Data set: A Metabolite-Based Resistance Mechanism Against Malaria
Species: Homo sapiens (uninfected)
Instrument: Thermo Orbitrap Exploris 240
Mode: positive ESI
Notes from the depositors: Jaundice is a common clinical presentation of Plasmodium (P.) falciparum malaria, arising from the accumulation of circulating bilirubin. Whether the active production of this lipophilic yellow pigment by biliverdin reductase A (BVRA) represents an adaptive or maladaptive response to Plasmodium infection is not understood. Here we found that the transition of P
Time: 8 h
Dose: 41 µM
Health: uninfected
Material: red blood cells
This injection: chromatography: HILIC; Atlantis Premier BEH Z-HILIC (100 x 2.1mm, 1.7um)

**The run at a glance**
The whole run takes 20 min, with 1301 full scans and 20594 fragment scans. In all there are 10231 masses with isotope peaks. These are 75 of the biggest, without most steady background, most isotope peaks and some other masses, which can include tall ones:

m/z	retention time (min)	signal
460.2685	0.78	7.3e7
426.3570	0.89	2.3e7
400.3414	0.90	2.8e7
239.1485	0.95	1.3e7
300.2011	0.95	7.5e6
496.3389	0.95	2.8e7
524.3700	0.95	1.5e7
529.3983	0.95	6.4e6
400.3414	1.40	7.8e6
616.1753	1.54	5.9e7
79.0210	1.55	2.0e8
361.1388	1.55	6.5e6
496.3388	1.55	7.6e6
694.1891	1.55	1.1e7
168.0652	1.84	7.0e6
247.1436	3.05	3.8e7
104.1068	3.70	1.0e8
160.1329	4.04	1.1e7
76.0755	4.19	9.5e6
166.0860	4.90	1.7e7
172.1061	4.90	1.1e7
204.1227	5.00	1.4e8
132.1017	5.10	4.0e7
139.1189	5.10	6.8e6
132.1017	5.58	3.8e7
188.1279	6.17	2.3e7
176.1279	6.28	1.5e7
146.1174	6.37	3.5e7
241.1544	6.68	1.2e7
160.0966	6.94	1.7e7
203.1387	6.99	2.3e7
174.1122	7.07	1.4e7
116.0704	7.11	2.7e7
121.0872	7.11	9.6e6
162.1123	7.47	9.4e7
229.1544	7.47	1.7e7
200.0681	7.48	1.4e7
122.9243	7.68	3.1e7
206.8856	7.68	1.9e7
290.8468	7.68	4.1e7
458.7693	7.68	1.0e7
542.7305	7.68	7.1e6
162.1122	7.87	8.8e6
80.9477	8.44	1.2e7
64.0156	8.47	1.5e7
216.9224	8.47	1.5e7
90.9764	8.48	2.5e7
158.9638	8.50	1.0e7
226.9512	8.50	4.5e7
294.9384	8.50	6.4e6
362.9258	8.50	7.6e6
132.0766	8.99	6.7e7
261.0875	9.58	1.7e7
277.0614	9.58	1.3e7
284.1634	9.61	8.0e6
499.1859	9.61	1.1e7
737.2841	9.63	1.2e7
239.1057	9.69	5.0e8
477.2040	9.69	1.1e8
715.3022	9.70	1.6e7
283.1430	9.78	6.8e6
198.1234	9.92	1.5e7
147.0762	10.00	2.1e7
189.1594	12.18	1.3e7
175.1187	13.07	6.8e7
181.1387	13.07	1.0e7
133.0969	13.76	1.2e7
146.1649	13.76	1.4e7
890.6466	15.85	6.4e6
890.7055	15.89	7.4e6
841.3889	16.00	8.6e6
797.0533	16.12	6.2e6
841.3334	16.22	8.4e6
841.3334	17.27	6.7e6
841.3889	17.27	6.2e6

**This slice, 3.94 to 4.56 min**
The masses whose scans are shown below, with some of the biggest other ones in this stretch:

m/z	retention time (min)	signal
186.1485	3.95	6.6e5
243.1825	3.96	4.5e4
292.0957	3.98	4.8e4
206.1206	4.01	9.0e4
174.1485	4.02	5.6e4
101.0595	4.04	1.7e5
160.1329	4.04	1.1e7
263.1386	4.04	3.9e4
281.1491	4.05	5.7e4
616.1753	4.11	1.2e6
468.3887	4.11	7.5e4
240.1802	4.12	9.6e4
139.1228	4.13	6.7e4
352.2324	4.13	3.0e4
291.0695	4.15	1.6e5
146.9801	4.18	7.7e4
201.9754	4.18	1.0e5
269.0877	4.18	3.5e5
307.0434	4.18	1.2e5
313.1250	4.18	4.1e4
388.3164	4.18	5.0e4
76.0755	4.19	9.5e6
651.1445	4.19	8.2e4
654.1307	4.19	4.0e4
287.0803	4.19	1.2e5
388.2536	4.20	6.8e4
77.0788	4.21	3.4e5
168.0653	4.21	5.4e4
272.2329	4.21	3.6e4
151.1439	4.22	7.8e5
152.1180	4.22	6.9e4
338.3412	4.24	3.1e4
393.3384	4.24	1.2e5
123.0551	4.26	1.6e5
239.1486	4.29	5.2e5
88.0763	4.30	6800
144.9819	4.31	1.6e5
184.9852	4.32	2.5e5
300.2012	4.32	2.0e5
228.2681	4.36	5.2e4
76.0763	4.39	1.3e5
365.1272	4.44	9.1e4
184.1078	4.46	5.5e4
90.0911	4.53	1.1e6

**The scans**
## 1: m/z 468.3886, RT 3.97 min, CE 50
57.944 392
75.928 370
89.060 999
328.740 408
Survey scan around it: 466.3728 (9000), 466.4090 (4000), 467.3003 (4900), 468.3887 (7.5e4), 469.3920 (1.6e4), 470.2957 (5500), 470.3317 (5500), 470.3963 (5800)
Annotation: Tentative composition C24H54NO7+. Much of the strong signal is not assigned to this ion.

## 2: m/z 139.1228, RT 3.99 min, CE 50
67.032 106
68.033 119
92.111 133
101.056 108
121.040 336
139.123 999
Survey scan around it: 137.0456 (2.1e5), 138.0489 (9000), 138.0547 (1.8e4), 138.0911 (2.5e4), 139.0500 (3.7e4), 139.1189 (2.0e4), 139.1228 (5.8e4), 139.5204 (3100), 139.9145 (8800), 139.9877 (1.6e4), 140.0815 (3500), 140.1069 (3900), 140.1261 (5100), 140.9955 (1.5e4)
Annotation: Tentative composition C8H15N2+. The spectrum may be mixed.

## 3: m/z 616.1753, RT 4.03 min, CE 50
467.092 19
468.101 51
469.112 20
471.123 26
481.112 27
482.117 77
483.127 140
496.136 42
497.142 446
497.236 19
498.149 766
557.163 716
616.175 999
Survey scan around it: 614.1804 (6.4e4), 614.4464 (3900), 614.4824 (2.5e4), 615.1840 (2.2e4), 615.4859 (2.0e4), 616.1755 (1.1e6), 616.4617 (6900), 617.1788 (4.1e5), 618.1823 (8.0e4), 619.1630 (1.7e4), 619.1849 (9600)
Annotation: Formula candidates: C35H29F3NO4S+ 0.24. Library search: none.

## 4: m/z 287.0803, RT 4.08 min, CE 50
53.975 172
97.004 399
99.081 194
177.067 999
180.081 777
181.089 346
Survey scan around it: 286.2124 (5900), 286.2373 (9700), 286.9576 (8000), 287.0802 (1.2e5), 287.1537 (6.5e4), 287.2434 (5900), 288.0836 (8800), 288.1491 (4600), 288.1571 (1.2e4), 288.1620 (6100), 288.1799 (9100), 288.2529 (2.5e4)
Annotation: Peaks explained: 177.067 C7H14O3P+, 99.081 C6H11O+, 97.004 CH6O3P+. Tentative composition C9H21O6P2+. Estimated probability 0.70.
Structure candidates for C9H20O6P2 [M+H]+, most likely first: CCC1(COP(C)(=O)OC)COP(C)(=O)OC1, p=37%; not listed, p=63%

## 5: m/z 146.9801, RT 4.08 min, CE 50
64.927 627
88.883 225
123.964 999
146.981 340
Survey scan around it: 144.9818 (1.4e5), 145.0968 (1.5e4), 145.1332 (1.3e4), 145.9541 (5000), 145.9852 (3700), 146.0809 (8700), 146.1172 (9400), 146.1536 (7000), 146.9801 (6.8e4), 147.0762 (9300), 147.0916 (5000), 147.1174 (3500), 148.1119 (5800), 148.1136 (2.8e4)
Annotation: Reads as inorganic or metal-containing ion. This scan alone may not settle the call. Estimated probability 0.78.

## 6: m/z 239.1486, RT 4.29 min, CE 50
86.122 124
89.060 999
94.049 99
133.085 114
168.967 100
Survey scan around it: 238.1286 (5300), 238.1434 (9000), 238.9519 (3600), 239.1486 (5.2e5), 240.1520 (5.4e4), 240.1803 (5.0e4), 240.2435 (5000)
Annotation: Assigned ions: 133.085 C6H13O3+, 89.060 C4H9O2+. Tentatively pentaethylene glycol, OCCOCCOCCOCCOCCO (C10H22O6, [M+H]+). Estimated probability 0.59.
Structure candidates for C10H22O6 [M+H]+, most likely first: pentaethylene glycol, OCCOCCOCCOCCOCCO, p=59%; not listed, p=41%

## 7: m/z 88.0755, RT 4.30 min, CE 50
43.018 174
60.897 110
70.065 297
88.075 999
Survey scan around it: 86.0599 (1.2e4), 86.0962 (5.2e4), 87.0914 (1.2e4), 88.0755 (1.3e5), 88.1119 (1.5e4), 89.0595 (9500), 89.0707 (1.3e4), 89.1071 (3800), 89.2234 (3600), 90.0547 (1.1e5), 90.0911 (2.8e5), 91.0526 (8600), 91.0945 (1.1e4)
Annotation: Losses from the precursor: H2O to 70.065, C2H7N to 43.018. C4H10NO+; most likely C4H9NO as [M+H]+. No structure assigned. Estimated probability 0.86.
Structure candidates for C4H9NO [M+H]+, most likely first: 2-(1-Aziridinyl)ethanol, OCCN1CC1, p=32%; 3-aminobut-3-en-2-ol, C=C(N)C(C)O, p=5%; (1-methylaziridin-2-yl)methanol, CN1CC1CO, p=4%; not listed, p=59%

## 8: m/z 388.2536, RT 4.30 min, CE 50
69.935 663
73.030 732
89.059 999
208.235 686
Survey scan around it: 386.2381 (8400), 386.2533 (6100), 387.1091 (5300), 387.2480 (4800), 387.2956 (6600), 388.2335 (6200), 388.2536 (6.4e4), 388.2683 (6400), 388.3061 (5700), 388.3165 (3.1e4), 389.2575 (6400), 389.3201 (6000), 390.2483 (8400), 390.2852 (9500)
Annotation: Likely Octaethylene glycol, OCCOCCOCCOCCOCCOCCOCCOCCO (C16H34O9, [M+NH4]+). Much of the strong signal is not assigned to this ion.

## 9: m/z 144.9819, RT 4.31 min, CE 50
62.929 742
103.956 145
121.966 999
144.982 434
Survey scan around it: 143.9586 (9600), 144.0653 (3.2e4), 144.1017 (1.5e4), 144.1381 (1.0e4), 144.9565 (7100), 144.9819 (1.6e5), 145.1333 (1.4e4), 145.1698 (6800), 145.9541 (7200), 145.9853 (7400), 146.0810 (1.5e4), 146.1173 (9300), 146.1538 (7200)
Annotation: Reads as inorganic or metal-containing ion. This scan alone may not settle the call. Estimated probability 0.78.

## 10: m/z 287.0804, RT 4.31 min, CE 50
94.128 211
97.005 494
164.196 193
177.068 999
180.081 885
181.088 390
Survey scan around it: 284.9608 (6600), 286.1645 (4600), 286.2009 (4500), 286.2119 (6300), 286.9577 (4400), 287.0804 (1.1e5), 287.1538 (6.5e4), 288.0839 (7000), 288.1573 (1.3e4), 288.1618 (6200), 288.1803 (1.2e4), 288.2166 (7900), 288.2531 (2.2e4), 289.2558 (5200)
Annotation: Tentative composition C9H21O6P2+. This scan alone may not settle the call. Much of the strong signal is not assigned to this ion.

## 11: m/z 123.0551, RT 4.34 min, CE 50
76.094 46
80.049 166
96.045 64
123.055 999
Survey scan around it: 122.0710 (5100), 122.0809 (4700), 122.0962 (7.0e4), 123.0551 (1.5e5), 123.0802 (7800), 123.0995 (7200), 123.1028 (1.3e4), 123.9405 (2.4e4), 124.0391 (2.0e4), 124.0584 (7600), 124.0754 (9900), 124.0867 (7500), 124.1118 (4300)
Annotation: Losses from the precursor: HCN to 96.045, HNCO to 80.049. Tentatively Nicotinamide, NC(=O)c1cccnc1 (C6H6N2O, [M+H]+). Estimated probability 0.51.
Structure candidates for C6H6N2O [M+H]+, most likely first: Nicotinamide, NC(=O)c1cccnc1, p=51%; Isonicotinamide, NC(=O)c1ccncc1, p=19%; not listed, p=30%

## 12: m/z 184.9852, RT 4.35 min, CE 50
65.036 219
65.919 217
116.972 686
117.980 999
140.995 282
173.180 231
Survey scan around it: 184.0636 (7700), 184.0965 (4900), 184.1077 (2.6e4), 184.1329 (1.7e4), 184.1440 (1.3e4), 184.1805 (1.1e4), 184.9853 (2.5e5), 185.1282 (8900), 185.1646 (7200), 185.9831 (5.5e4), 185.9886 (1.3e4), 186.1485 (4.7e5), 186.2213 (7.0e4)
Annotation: Reads as inorganic or metal-containing ion. Estimated probability 0.80.

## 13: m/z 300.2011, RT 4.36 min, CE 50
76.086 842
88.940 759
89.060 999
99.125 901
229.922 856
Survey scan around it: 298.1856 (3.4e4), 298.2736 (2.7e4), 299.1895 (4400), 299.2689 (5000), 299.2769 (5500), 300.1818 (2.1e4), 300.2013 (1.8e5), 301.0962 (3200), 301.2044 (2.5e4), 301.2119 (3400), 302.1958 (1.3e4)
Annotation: Tentative composition C12H30NO7+. This scan alone may not settle the call. Much of the strong signal is not assigned to this ion.

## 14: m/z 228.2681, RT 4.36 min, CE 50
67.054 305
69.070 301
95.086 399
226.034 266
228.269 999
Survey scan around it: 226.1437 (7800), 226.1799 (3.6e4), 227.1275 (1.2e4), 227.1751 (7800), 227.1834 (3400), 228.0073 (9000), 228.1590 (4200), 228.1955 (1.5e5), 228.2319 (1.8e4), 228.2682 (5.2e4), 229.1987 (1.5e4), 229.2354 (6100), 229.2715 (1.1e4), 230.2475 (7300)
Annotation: Tentative composition C15H34N+. The spectrum may be mixed.

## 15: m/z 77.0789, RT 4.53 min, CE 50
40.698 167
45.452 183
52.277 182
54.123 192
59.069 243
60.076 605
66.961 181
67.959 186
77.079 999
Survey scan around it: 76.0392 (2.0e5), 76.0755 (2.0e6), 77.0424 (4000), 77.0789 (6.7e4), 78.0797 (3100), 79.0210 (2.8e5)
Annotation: Losses from the precursor: H2O to 59.069. Ion formula C3H10NO+; adduct and structure open. What was isolated is the M+1 isotope of that ion.

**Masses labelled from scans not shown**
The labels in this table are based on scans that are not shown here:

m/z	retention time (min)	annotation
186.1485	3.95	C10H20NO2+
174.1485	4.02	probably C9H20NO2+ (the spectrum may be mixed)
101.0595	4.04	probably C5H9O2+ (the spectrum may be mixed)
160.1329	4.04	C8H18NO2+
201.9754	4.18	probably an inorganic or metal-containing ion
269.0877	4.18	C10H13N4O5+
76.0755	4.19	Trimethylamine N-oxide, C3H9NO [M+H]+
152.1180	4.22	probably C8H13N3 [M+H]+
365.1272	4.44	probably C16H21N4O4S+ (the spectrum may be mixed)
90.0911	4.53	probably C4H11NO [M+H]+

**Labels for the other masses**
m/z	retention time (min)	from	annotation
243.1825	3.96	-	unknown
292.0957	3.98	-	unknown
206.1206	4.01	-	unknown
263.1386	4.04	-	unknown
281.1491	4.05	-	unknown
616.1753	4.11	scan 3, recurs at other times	unknown (perhaps background, or a peak's tail)
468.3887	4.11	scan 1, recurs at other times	tentatively C24H54NO7+ (the spectrum may be mixed) (perhaps background, or a peak's tail)
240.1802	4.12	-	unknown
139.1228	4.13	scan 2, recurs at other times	tentatively C8H15N2+ (the spectrum may be mixed) (perhaps background, or a peak's tail)
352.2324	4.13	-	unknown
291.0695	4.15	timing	probably [M+Na]+ of the molecule that gives 269.0877 (C10H12N4O5)
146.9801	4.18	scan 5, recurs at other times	probably an inorganic or metal-containing ion (perhaps background, or a peak's tail)
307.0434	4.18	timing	probably [M+K]+ of the molecule that gives 269.0877 (C10H12N4O5)
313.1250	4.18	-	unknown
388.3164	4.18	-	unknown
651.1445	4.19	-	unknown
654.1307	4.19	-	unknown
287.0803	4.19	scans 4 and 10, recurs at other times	tentatively C9H21O6P2+ (perhaps background, or a peak's tail)
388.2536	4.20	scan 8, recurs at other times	likely Octaethylene glycol, C16H34O9 [M+NH4]+ (the spectrum may be mixed), usually a lab contaminant (perhaps background, or a peak's tail)
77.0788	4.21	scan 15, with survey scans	probably an isotope peak of 76.0755
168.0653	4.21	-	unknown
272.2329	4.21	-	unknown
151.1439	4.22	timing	probably [2M+H]+ of the molecule that gives 76.0755 (Trimethylamine N-oxide)
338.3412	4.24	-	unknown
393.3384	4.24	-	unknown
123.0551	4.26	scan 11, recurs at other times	tentatively Nicotinamide, C6H6N2O [M+H]+ (perhaps background, or a peak's tail)
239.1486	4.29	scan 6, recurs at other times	tentatively pentaethylene glycol, C10H22O6 [M+H]+, usually a lab contaminant (perhaps background, or a peak's tail)
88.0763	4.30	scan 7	probably C4H9NO [M+H]+
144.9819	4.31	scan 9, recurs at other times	probably an inorganic or metal-containing ion (perhaps background, or a peak's tail)
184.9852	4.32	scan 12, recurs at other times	probably an inorganic or metal-containing ion (perhaps background, or a peak's tail)
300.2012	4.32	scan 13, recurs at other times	tentatively C12H30NO7+ (the spectrum may be mixed) (perhaps background, or a peak's tail)
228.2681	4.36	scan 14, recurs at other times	tentatively C15H34N+ (the spectrum may be mixed) (perhaps background, or a peak's tail)
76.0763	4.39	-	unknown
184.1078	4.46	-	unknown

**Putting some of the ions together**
- At 4.18 min, 3 masses probably come from one molecule, C10H12N4O5: 269.0877 [M+H]+, 291.0695 [M+Na]+ and 307.0434 [M+K]+.
- At 4.19 min, 2 masses probably come from one molecule, Trimethylamine N-oxide (C3H9NO): 76.0755 [M+H]+ and 151.1439 [2M+H]+.